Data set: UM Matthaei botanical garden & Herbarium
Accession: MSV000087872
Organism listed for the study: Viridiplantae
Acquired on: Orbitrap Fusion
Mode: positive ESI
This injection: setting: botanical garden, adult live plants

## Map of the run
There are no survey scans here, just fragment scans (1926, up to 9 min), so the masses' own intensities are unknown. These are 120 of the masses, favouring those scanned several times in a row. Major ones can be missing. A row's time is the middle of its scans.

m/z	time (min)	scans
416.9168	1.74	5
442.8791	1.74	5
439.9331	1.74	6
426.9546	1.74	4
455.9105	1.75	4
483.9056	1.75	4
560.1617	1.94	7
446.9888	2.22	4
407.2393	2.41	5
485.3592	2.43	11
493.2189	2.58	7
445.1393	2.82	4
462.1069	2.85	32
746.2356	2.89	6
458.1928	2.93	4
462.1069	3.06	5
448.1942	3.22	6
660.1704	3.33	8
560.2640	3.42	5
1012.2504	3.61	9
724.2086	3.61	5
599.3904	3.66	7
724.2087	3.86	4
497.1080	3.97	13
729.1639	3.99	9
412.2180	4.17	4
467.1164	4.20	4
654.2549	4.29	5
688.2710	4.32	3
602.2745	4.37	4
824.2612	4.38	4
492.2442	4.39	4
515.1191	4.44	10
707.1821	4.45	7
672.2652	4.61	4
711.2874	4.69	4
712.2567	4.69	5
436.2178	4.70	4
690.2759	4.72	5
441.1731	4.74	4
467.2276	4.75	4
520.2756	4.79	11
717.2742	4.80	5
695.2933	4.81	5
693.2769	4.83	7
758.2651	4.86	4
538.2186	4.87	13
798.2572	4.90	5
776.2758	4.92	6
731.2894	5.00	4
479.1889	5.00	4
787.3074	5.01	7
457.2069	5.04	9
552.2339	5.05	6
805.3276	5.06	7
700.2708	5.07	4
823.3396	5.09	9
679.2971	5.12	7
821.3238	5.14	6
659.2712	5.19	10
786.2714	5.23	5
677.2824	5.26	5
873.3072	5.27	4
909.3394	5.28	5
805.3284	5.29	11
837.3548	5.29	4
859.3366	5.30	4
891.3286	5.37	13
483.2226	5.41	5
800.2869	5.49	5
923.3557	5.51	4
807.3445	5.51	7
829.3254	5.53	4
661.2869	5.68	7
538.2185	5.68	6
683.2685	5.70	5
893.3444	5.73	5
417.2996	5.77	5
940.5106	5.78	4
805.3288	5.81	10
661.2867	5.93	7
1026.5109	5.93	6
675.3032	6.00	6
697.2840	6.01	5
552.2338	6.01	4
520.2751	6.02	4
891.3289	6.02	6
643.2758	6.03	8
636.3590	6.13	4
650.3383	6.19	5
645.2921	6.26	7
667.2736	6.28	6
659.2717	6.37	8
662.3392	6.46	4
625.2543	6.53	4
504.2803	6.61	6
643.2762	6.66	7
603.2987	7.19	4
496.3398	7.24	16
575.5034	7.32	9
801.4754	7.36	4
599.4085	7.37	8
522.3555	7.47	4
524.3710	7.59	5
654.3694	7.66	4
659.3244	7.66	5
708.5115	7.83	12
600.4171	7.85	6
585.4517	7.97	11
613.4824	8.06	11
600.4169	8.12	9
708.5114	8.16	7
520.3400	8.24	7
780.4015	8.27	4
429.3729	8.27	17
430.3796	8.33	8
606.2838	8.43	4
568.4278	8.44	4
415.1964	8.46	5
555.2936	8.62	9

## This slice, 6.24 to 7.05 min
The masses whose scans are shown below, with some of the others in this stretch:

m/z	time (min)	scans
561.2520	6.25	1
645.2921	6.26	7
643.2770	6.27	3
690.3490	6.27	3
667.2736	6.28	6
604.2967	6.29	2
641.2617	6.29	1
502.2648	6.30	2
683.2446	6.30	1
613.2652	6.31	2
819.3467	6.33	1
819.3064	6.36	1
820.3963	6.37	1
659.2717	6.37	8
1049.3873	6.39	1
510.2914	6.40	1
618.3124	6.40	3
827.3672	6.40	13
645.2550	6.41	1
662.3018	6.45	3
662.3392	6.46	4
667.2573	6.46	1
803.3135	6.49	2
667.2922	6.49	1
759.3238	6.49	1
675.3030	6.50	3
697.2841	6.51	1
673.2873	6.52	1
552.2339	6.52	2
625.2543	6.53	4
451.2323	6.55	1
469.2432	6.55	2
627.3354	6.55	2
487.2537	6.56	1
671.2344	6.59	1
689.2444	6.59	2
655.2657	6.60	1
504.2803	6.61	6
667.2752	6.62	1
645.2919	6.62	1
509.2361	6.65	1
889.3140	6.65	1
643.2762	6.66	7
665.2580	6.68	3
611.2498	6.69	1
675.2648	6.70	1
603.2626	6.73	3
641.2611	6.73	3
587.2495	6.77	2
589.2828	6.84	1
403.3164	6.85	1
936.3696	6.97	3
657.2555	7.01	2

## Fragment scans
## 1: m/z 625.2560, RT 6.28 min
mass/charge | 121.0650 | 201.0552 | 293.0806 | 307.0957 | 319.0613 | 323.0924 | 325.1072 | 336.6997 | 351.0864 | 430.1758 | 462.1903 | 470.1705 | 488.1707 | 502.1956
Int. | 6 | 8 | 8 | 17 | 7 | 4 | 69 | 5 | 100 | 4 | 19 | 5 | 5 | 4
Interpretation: [M+H]+ of C36H36N2O8; probably Grossamide or its isomer, COc1cc(C2Oc3c(OC)cc(C=CC(=O)NCCc4ccc(O)cc4)cc3C2C(=O)NCCc2ccc(O)cc2)ccc1O or a near isomer. Confidence 0.83. Likely class: 2-arylbenzofuran flavonoids.
Candidates for C36H36N2O8 [M+H]+, with the chance of each: 35% Grossamide or its isomer, COc1cc(C2Oc3c(OC)cc(C=CC(=O)NCCc4ccc(O)cc4)cc3C2C(=O)NCCc2ccc(O)cc2)ccc1O | 5% COc1cc(C=C(C(=O)NCCc2ccc(O)cc2)C(=Cc2ccc(O)c(OC)c2)C(=O)NCCc2ccc(O)cc2)ccc1O | 3% COc1cc(O)cc(C2Oc3c(OC)cc(C=CC(=O)NCCc4ccc(O)cc4)cc3C2C(=O)NCCc2ccc(O)cc2)c1 | 57% other
Assigned peaks: 121.0650 C8H9O+ | 201.0552 C12H9O3+ | 293.0806 C18H13O4+ | 319.0613 C19H11O5+ | 323.0924 C19H15O5+ | 325.1072 C19H17O5+ | 351.0864 C20H15O6+ | 462.1903 C27H28NO6+ | 488.1707 C28H26NO7+

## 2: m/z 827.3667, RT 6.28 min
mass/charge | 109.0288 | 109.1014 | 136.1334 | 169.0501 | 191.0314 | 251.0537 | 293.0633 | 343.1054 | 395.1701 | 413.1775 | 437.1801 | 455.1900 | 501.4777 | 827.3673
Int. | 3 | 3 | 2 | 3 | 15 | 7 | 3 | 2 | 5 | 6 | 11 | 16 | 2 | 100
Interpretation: Likely formula C38H60O18 ([M+Na]+, ion C38H60NaO18+). Confidence 0.85.
Assigned peaks: 109.0288 C6H5O2+ | 109.1014 C8H13+ | 169.0501 C8H9O4+ | 191.0314 C8H8NaO4+ | 251.0537 C10H12NaO6+ | 293.0633 C12H14NaO7+ | 395.1701 C20H27O8+ | 455.1900 C20H32NaO10+ | 827.3673 C38H60NaO18+ precursor

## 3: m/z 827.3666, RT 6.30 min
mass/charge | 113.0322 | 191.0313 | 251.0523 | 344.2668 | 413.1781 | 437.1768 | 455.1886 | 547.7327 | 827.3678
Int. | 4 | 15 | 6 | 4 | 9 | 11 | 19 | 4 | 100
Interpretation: Likely formula C38H60O18 ([M+Na]+, ion C38H60NaO18+). Confidence 0.83.
Assigned peaks: 191.0313 C8H8NaO4+ | 251.0523 C10H12NaO6+ | 413.1781 C18H30NaO9+ | 437.1768 C29H25O4+ | 455.1886 C20H32NaO10+ | 827.3678 C38H60NaO18+ precursor

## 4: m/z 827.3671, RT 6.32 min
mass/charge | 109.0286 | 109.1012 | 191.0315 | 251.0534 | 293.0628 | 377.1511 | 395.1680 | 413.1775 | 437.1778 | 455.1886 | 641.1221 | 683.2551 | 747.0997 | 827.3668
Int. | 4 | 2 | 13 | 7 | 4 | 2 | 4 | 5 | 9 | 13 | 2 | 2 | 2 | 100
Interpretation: Likely formula C38H60O18 ([M+Na]+, ion C38H60NaO18+). Confidence 0.86.
Assigned peaks: 109.0286 C6H5O2+ | 109.1012 C8H13+ | 191.0315 C8H8NaO4+ | 251.0534 C10H12NaO6+ | 293.0628 C12H14NaO7+ | 395.1680 C18H28NaO8+ | 437.1778 C20H30NaO9+ | 455.1886 C20H32NaO10+ | 683.2551 C30H44NaO16+ | 827.3668 C38H60NaO18+ precursor

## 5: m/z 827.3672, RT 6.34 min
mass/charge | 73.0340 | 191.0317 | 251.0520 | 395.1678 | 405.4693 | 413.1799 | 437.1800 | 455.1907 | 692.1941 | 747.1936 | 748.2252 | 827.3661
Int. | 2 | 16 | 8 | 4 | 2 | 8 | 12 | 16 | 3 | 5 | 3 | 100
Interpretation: Likely formula C38H60O18 ([M+Na]+, ion C38H60NaO18+). Confidence 0.83.
Assigned peaks: 191.0317 C8H8NaO4+ | 395.1678 C18H28NaO8+ | 827.3661 C38H60NaO18+ precursor

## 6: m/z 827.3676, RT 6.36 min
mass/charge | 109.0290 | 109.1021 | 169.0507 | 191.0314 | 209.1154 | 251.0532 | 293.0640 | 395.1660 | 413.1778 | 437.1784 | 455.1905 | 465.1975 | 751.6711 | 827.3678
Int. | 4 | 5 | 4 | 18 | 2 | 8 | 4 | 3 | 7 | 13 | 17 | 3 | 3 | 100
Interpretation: Likely formula C38H60O18 ([M+Na]+, ion C38H60NaO18+). Confidence 0.85.
Assigned peaks: 109.0290 C6H5O2+ | 109.1021 C8H13+ | 169.0507 C8H9O4+ | 191.0314 C8H8NaO4+ | 209.1154 C10H18NaO3+ | 251.0532 C10H12NaO6+ | 293.0640 C12H14NaO7+ | 413.1778 C18H30NaO9+ | 437.1784 C20H30NaO9+ | 465.1975 C20H33O12+ | 827.3678 C38H60NaO18+ precursor

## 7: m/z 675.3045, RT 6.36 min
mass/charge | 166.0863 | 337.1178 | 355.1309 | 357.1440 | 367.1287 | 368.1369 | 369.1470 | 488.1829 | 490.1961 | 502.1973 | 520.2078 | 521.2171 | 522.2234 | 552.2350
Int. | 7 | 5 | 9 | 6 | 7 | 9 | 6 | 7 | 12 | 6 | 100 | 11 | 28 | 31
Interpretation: Tentative composition C36H43N4O9+. A better scan would help confirm this. Confidence 0.70.
Assigned peaks: 166.0863 C9H12NO2+ | 337.1178 C19H17N2O4+ | 357.1440 C19H21N2O5+ | 367.1287 C20H19N2O5+ | 488.1829 C27H26N3O6+ | 490.1961 C24H30N2O9+• | 502.1973 C28H28N3O6+ | 520.2078 C28H30N3O7+ | 521.2171 C30H33O8+ | 522.2234 C28H32N3O7+ | 552.2350 C29H34N3O8+

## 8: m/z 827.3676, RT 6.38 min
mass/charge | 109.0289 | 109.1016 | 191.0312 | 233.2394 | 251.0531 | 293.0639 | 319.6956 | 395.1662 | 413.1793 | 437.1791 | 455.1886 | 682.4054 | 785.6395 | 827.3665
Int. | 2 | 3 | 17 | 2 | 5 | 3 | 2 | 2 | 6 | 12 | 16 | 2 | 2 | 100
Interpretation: Likely formula C38H60O18 ([M+Na]+, ion C38H60NaO18+). Confidence 0.85.
Assigned peaks: 109.0289 C6H5O2+ | 109.1016 C8H13+ | 191.0312 C8H8NaO4+ | 251.0531 C10H12NaO6+ | 293.0639 C12H14NaO7+ | 413.1793 C18H30NaO9+ | 437.1791 C20H30NaO9+ | 455.1886 C20H32NaO10+ | 827.3665 C38H60NaO18+ precursor

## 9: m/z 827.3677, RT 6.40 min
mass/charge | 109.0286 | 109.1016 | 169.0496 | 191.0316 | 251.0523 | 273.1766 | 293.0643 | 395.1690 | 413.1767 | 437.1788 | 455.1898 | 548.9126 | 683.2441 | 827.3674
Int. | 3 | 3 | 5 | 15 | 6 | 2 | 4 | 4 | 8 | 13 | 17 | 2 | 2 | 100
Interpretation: Likely formula C38H60O18 ([M+Na]+, ion C38H60NaO18+). Confidence 0.87.
Assigned peaks: 109.0286 C6H5O2+ | 109.1016 C8H13+ | 169.0496 C8H9O4+ | 191.0316 C8H8NaO4+ | 251.0523 C10H12NaO6+ | 293.0643 C12H14NaO7+ | 395.1690 C18H28NaO8+ | 437.1788 C20H30NaO9+ | 455.1898 C20H32NaO10+ | 827.3674 C38H60NaO18+ precursor

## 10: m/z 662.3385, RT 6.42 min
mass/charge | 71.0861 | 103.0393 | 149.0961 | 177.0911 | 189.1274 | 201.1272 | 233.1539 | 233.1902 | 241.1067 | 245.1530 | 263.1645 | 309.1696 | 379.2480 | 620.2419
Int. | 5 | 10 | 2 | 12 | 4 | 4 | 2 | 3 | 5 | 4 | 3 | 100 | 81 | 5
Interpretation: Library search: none. Tentative formulas, best first: C31H52NO14+ 0.77. If right, neutral C31H48O14, [M+NH4]+. Assuming C31H52NO14+: peaks explained: 379.2480 C22H35O5+, 309.1696 C17H25O5+, 241.1067 C12H17O5+, 201.1272 C14H17O+, 177.0911 C11H13O2+, 103.0393 C4H7O3+, 71.0861 C5H11+.

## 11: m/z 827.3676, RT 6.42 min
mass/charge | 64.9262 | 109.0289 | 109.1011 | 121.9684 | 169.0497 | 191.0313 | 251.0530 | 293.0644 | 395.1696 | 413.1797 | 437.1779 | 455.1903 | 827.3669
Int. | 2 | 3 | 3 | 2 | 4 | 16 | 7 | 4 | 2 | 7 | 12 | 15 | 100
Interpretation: Likely formula C38H60O18 ([M+Na]+, ion C38H60NaO18+). Confidence 0.87.
Assigned peaks: 109.0289 C6H5O2+ | 109.1011 C8H13+ | 169.0497 C8H9O4+ | 191.0313 C8H8NaO4+ | 251.0530 C10H12NaO6+ | 293.0644 C12H14NaO7+ | 395.1696 C20H27O8+ | 413.1797 C18H30NaO9+ | 437.1779 C20H30NaO9+ | 455.1903 C20H32NaO10+ | 827.3669 C38H60NaO18+ precursor

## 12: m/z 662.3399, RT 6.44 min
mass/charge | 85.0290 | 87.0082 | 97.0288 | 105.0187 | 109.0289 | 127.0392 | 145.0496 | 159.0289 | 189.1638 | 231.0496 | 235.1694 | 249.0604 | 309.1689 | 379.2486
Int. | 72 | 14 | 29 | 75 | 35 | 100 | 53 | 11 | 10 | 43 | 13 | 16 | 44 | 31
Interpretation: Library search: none. Tentative formulas, best first: C31H52NO14+ 0.16. Low-mass fragments fit 159.0289 C6H7O5+, 145.0496 C6H9O4+, 127.0392 C6H7O3+, 109.0289 C6H5O2+, 105.0187 C3H5O4+, 97.0288 C5H5O2+, 87.0082 C3H3O3+, 85.0290 C4H5O2+.

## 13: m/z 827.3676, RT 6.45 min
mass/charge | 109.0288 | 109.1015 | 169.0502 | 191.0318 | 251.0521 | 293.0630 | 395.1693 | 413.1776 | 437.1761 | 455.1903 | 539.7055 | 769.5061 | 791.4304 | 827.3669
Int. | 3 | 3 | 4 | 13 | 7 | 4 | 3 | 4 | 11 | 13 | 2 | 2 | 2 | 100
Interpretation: Likely formula C38H60O18 ([M+Na]+, ion C38H60NaO18+). Confidence 0.85.
Assigned peaks: 109.0288 C6H5O2+ | 109.1015 C8H13+ | 169.0502 C8H9O4+ | 191.0318 C8H8NaO4+ | 251.0521 C10H12NaO6+ | 293.0630 C12H14NaO7+ | 395.1693 C18H28NaO8+ | 413.1776 C18H30NaO9+ | 437.1761 C29H25O4+ | 455.1903 C20H32NaO10+ | 827.3669 C38H60NaO18+ precursor

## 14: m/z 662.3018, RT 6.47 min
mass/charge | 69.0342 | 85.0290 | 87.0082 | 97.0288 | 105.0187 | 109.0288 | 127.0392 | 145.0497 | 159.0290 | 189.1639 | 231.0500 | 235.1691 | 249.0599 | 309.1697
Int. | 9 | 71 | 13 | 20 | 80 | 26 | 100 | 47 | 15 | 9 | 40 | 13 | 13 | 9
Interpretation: Likely formula C30H44O15 ([M+NH4]+, ion C30H48NO15+). Confidence 0.97.
Assigned peaks: 69.0342 C4H5O+ | 85.0290 C4H5O2+ | 87.0082 C3H3O3+ | 97.0288 C5H5O2+ | 105.0187 C3H5O4+ | 109.0288 C6H5O2+ | 127.0392 C6H7O3+ | 145.0497 C6H9O4+ | 159.0290 C6H7O5+ | 189.1639 C14H21+ | 231.0500 C9H11O7+ | 235.1691 C15H23O2+ | 309.1697 C17H25O5+

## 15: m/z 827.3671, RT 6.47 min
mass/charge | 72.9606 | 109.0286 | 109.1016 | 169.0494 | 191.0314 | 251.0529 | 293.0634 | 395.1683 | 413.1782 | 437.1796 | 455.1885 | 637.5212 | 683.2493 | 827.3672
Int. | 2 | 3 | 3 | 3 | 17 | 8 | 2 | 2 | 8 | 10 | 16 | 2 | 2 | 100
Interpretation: Likely formula C38H60O18 ([M+Na]+, ion C38H60NaO18+). Confidence 0.85.
Assigned peaks: 109.0286 C6H5O2+ | 109.1016 C8H13+ | 169.0494 C8H9O4+ | 191.0314 C8H8NaO4+ | 251.0529 C10H12NaO6+ | 293.0634 C12H14NaO7+ | 395.1683 C18H28NaO8+ | 413.1782 C18H30NaO9+ | 437.1796 C20H30NaO9+ | 455.1885 C20H32NaO10+ | 827.3672 C38H60NaO18+ precursor

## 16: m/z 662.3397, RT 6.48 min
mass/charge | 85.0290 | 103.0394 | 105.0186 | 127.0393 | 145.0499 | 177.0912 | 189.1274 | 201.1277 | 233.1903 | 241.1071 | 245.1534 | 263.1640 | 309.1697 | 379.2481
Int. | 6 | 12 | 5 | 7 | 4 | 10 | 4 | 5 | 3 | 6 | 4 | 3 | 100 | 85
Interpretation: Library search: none. Tentative formulas, best first: C31H52NO14+ 0.17. Low-mass fragments fit 127.0393 C6H7O3+, 105.0186 C3H5O4+, 103.0394 C4H7O3+.

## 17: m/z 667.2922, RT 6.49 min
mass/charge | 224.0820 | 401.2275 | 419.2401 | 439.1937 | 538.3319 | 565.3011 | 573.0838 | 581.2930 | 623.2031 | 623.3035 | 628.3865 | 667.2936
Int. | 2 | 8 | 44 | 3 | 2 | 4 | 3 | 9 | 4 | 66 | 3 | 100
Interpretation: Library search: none. Formula: undetermined. Losses from the precursor: CO2 to 623.3035, C3H2O3 to 581.2930.

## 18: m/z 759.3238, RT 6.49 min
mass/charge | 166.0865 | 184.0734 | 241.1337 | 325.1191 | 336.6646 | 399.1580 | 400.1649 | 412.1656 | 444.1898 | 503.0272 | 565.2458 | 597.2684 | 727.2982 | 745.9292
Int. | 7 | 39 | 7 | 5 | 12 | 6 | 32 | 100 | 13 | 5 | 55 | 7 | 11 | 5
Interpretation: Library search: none. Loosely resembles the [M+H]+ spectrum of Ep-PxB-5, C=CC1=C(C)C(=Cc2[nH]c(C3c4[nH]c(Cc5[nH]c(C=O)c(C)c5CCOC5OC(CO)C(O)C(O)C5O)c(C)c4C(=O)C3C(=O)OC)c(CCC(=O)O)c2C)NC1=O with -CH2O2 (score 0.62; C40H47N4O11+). Formula: undetermined. Losses from the precursor: CH4O to 727.2982. Low-mass fragments fit 166.0865 C9H12NO2+.

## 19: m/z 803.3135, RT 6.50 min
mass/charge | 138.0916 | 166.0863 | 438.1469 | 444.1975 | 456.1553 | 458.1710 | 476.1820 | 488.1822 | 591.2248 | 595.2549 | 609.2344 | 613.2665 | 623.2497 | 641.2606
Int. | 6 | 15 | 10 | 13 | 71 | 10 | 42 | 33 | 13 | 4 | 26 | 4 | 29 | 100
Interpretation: Likely formula C41H46N4O13 ([M+H]+, ion C41H47N4O13+). Confidence 0.99. Likely class: Tetrapyrroles and derivatives.
Assigned peaks: 138.0916 C8H12NO+ | 166.0863 C9H12NO2+ | 456.1553 C26H22N3O5+ | 458.1710 C26H24N3O5+ | 476.1820 C26H26N3O6+ | 488.1822 C27H26N3O6+

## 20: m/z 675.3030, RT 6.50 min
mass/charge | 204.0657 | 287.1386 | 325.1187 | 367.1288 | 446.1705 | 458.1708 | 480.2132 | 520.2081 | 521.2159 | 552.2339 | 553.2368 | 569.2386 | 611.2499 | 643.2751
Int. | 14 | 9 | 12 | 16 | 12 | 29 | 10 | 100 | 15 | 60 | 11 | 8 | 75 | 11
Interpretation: Likely formula C36H42N4O9 ([M+H]+, ion C36H43N4O9+). Confidence 0.98. Likely class: Tetrapyrroles and derivatives.
Assigned peaks: 204.0657 C11H10NO3+ | 287.1386 C16H19N2O3+ | 325.1187 C18H17N2O4+ | 367.1288 C20H19N2O5+ | 446.1705 C25H24N3O5+ | 458.1708 C26H24N3O5+ | 480.2132 C26H30N3O6+ | 520.2081 C28H30N3O7+ | 521.2159 C28H31N3O7+• | 552.2339 C29H34N3O8+ | 569.2386 C32H33N4O6+ | 611.2499 C34H35N4O7+ | 643.2751 C35H39N4O8+ (loss of CH4O)

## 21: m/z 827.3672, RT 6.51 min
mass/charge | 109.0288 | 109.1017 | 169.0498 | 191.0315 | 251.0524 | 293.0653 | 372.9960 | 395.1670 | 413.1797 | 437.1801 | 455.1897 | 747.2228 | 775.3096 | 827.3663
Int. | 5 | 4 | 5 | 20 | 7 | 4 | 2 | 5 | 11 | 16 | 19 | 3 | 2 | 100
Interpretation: Likely formula C38H60O18 ([M+Na]+, ion C38H60NaO18+). Confidence 0.86.
Assigned peaks: 109.0288 C6H5O2+ | 109.1017 C8H13+ | 169.0498 C8H9O4+ | 191.0315 C8H8NaO4+ | 251.0524 C10H12NaO6+ | 293.0653 C14H13O7+ | 395.1670 C18H28NaO8+ | 413.1797 C18H30NaO9+ | 455.1897 C20H32NaO10+ | 827.3663 C38H60NaO18+ precursor

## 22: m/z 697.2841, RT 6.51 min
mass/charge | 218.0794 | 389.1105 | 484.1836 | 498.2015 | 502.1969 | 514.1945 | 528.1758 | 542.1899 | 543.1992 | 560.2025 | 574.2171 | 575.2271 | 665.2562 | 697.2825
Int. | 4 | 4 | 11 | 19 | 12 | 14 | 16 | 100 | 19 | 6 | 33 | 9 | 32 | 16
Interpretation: Comes out with scan 20, and the two masses fit one molecule, C36H42N4O9, as [M+H]+ there and [M+Na]+ here. So this ion is probably C36H42N4NaO9+.
Assigned peaks: 484.1836 C26H27N3NaO5+ | 514.1945 C27H29N3NaO6+ | 542.1899 C28H29N3NaO7+ | 543.1992 C30H32NaO8+ | 574.2171 C29H33N3NaO8+ | 697.2825 C36H42N4NaO9+ precursor

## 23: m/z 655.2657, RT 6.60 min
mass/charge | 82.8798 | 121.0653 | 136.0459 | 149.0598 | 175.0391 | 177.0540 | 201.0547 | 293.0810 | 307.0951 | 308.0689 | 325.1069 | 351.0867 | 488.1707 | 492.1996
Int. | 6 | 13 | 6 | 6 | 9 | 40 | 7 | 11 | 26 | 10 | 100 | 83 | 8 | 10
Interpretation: Likely formula C37H38N2O9 ([M+H]+, ion C37H39N2O9+). Confidence 0.99. Likely class: 2-arylbenzofuran flavonoids.
Assigned peaks: 121.0653 C8H9O+ | 149.0598 C9H9O2+ | 175.0391 C10H7O3+ | 177.0540 C10H9O3+ | 201.0547 C12H9O3+ | 293.0810 C18H13O4+ | 325.1069 C19H17O5+ | 351.0867 C20H15O6+ | 488.1707 C28H26NO7+

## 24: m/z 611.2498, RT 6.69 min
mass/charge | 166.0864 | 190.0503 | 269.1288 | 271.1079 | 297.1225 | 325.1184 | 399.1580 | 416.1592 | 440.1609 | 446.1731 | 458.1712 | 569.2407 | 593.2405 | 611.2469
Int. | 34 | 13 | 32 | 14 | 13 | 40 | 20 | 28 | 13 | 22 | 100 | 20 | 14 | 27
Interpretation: Likely formula C34H34N4O7 ([M+H]+, ion C34H35N4O7+). Confidence 0.82. Likely class: Tetrapyrroles and derivatives.
Assigned peaks: 166.0864 C9H12NO2+ | 190.0503 C10H8NO3+ | 269.1288 C16H17N2O2+ | 271.1079 C15H15N2O3+ | 325.1184 C18H17N2O4+ | 399.1580 C24H21N3O3+• | 416.1592 C21H24N2O7+• | 440.1609 C26H22N3O4+ | 458.1712 C26H24N3O5+ | 569.2407 C32H33N4O6+ (loss of C2H2O) | 593.2405 C34H33N4O6+ (loss of H2O) | 611.2469 C34H35N4O7+ precursor

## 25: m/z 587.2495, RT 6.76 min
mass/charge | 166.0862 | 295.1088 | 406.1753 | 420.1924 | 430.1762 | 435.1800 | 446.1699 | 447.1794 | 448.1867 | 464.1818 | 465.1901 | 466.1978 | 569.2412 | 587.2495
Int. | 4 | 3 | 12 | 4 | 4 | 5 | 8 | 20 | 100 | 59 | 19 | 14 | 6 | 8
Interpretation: The ion is C31H39O11+. A better scan would help confirm this.

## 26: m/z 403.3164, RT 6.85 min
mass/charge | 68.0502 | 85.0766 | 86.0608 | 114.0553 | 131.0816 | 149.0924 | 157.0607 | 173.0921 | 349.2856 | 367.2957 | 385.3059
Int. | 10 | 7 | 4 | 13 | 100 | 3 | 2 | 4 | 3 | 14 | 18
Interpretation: Likely formula C21H42N2O5 ([M+H]+, ion C21H43N2O5+). Confidence 1.00. Likely class: Carboxylic acids and derivatives.
Assigned peaks: 68.0502 C4H6N+ | 85.0766 C4H9N2+ | 114.0553 C5H8NO2+ | 131.0816 C5H11N2O2+ | 367.2957 C21H39N2O3+ (loss of 2 H2O) | 385.3059 C21H41N2O4+ (loss of H2O)

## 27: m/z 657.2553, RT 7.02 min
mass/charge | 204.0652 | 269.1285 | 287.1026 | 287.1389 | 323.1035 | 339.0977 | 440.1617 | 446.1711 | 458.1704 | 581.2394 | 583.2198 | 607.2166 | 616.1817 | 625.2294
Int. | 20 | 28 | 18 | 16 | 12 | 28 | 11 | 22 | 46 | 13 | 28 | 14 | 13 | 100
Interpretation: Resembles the [M+H]+ spectrum of Ep-PxB-6 (C=CC1=C(C)C(=Cc2[nH]c(C3c4[nH]c(Cc5[nH]c(C=O)c(C)c5CCO)c(C)c4C(=O)C3C(=O)OC)c(CCC(=O)O)c2C)NC1=O, m/z 643.2762); the precursor differs by +O -H2. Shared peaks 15, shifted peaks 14. So [M+H]+ of C35H36N4O9. Likely change: CH2 oxidized to a carbonyl. The scaffold is a hypothesis.
Assigned peaks: 204.0652 C11H10NO3+ | 269.1285 C16H17N2O2+ | 287.1026 C15H15N2O4+ | 287.1389 C16H19N2O3+ | 323.1035 C18H15N2O4+ | 339.0977 C18H15N2O5+ | 440.1617 C26H22N3O4+ | 446.1711 C25H24N3O5+ | 458.1704 C26H24N3O5+ | 581.2394 C33H33N4O6+ (loss of C2H4O3) | 583.2198 C32H31N4O7+ (loss of C3H6O2) | 625.2294 C34H33N4O8+ (loss of CH4O)

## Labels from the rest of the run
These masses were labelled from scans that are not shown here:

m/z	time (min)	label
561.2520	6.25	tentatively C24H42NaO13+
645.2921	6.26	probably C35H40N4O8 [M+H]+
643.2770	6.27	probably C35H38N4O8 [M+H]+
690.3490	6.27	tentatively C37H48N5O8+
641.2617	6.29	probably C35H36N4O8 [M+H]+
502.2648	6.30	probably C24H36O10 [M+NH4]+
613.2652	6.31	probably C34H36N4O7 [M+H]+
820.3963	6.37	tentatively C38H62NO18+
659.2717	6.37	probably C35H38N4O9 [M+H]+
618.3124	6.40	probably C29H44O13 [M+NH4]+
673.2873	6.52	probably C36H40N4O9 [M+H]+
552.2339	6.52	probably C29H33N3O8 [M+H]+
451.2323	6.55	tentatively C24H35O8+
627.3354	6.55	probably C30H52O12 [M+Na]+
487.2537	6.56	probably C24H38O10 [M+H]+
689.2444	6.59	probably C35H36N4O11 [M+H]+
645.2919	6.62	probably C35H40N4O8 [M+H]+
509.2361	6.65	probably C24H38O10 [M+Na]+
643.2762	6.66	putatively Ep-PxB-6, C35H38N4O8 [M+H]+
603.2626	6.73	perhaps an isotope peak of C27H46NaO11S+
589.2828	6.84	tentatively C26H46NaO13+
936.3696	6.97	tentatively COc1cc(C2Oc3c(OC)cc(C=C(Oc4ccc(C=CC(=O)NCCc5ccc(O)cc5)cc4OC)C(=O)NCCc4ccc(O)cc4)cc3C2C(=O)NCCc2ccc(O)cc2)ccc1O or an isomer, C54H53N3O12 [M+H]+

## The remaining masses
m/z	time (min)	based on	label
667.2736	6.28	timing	probably [M+Na]+ of the molecule that gives 645.2921 (C35H40N4O8)
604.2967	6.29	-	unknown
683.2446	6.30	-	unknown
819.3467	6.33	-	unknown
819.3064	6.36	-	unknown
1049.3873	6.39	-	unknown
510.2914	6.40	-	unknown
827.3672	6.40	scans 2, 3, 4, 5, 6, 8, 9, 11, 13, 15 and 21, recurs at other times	probably C38H60O18 [M+Na]+ (perhaps background, or a peak's tail)
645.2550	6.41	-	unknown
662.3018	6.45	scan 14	probably C30H44O15 [M+NH4]+
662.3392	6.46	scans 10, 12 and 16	unknown
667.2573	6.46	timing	probably [M+Na]+ of the molecule that gives 662.3018 (C30H44O15)
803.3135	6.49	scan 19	probably C41H46N4O13 [M+H]+
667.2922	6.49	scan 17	unknown
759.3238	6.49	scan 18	unknown
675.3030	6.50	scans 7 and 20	probably C36H42N4O9 [M+H]+
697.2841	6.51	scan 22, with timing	probably [M+Na]+ of the molecule that gives 675.3030 (C36H42N4O9)
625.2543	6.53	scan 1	likely Grossamide or its isomer, C36H36N2O8 [M+H]+
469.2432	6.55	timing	probably [M+H-H2O]+ of the molecule that gives 487.2537 (C24H38O10)
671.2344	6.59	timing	probably [M+H-H2O]+ of the molecule that gives 689.2444 (C35H36N4O11)
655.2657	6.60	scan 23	probably C37H38N2O9 [M+H]+
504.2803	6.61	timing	probably [M+NH4]+ of the molecule that gives 487.2537 (C24H38O10)
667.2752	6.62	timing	probably [M+Na]+ of the molecule that gives 645.2919 (C35H40N4O8)
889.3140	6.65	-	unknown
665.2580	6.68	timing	probably [M+Na]+ of the molecule that gives 643.2762 (putatively Ep-PxB-6)
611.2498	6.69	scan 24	probably C34H34N4O7 [M+H]+
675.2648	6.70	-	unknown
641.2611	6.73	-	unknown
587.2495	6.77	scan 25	probably C31H39O11+
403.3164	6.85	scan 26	probably C21H42N2O5 [M+H]+
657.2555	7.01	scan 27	probably C35H36N4O9 [M+H]+

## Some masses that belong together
- At 6.26 min, 2 masses probably come from one molecule, C35H40N4O8: 645.2921 [M+H]+ and 667.2736 [M+Na]+.
- At 6.45 min, 2 masses probably come from one molecule, C30H44O15: 662.3018 [M+NH4]+ and 667.2573 [M+Na]+.
- At 6.50 min, 2 masses probably come from one molecule, C36H42N4O9: 675.3030 [M+H]+ and 697.2841 [M+Na]+.
- At 6.56 min, 3 masses probably come from one molecule, C24H38O10: 487.2537 [M+H]+, 504.2803 [M+NH4]+ and 469.2432 [M+H-H2O]+.
- At 6.59 min, 2 masses probably come from one molecule, C35H36N4O11: 689.2444 [M+H]+ and 671.2344 [M+H-H2O]+.
- At 6.62 min, 2 masses probably come from one molecule, C35H40N4O8: 645.2919 [M+H]+ and 667.2752 [M+Na]+.
- At 6.66 min, 2 masses probably come from one molecule, putatively Ep-PxB-6 (C35H38N4O8): 643.2762 [M+H]+ and 665.2580 [M+Na]+.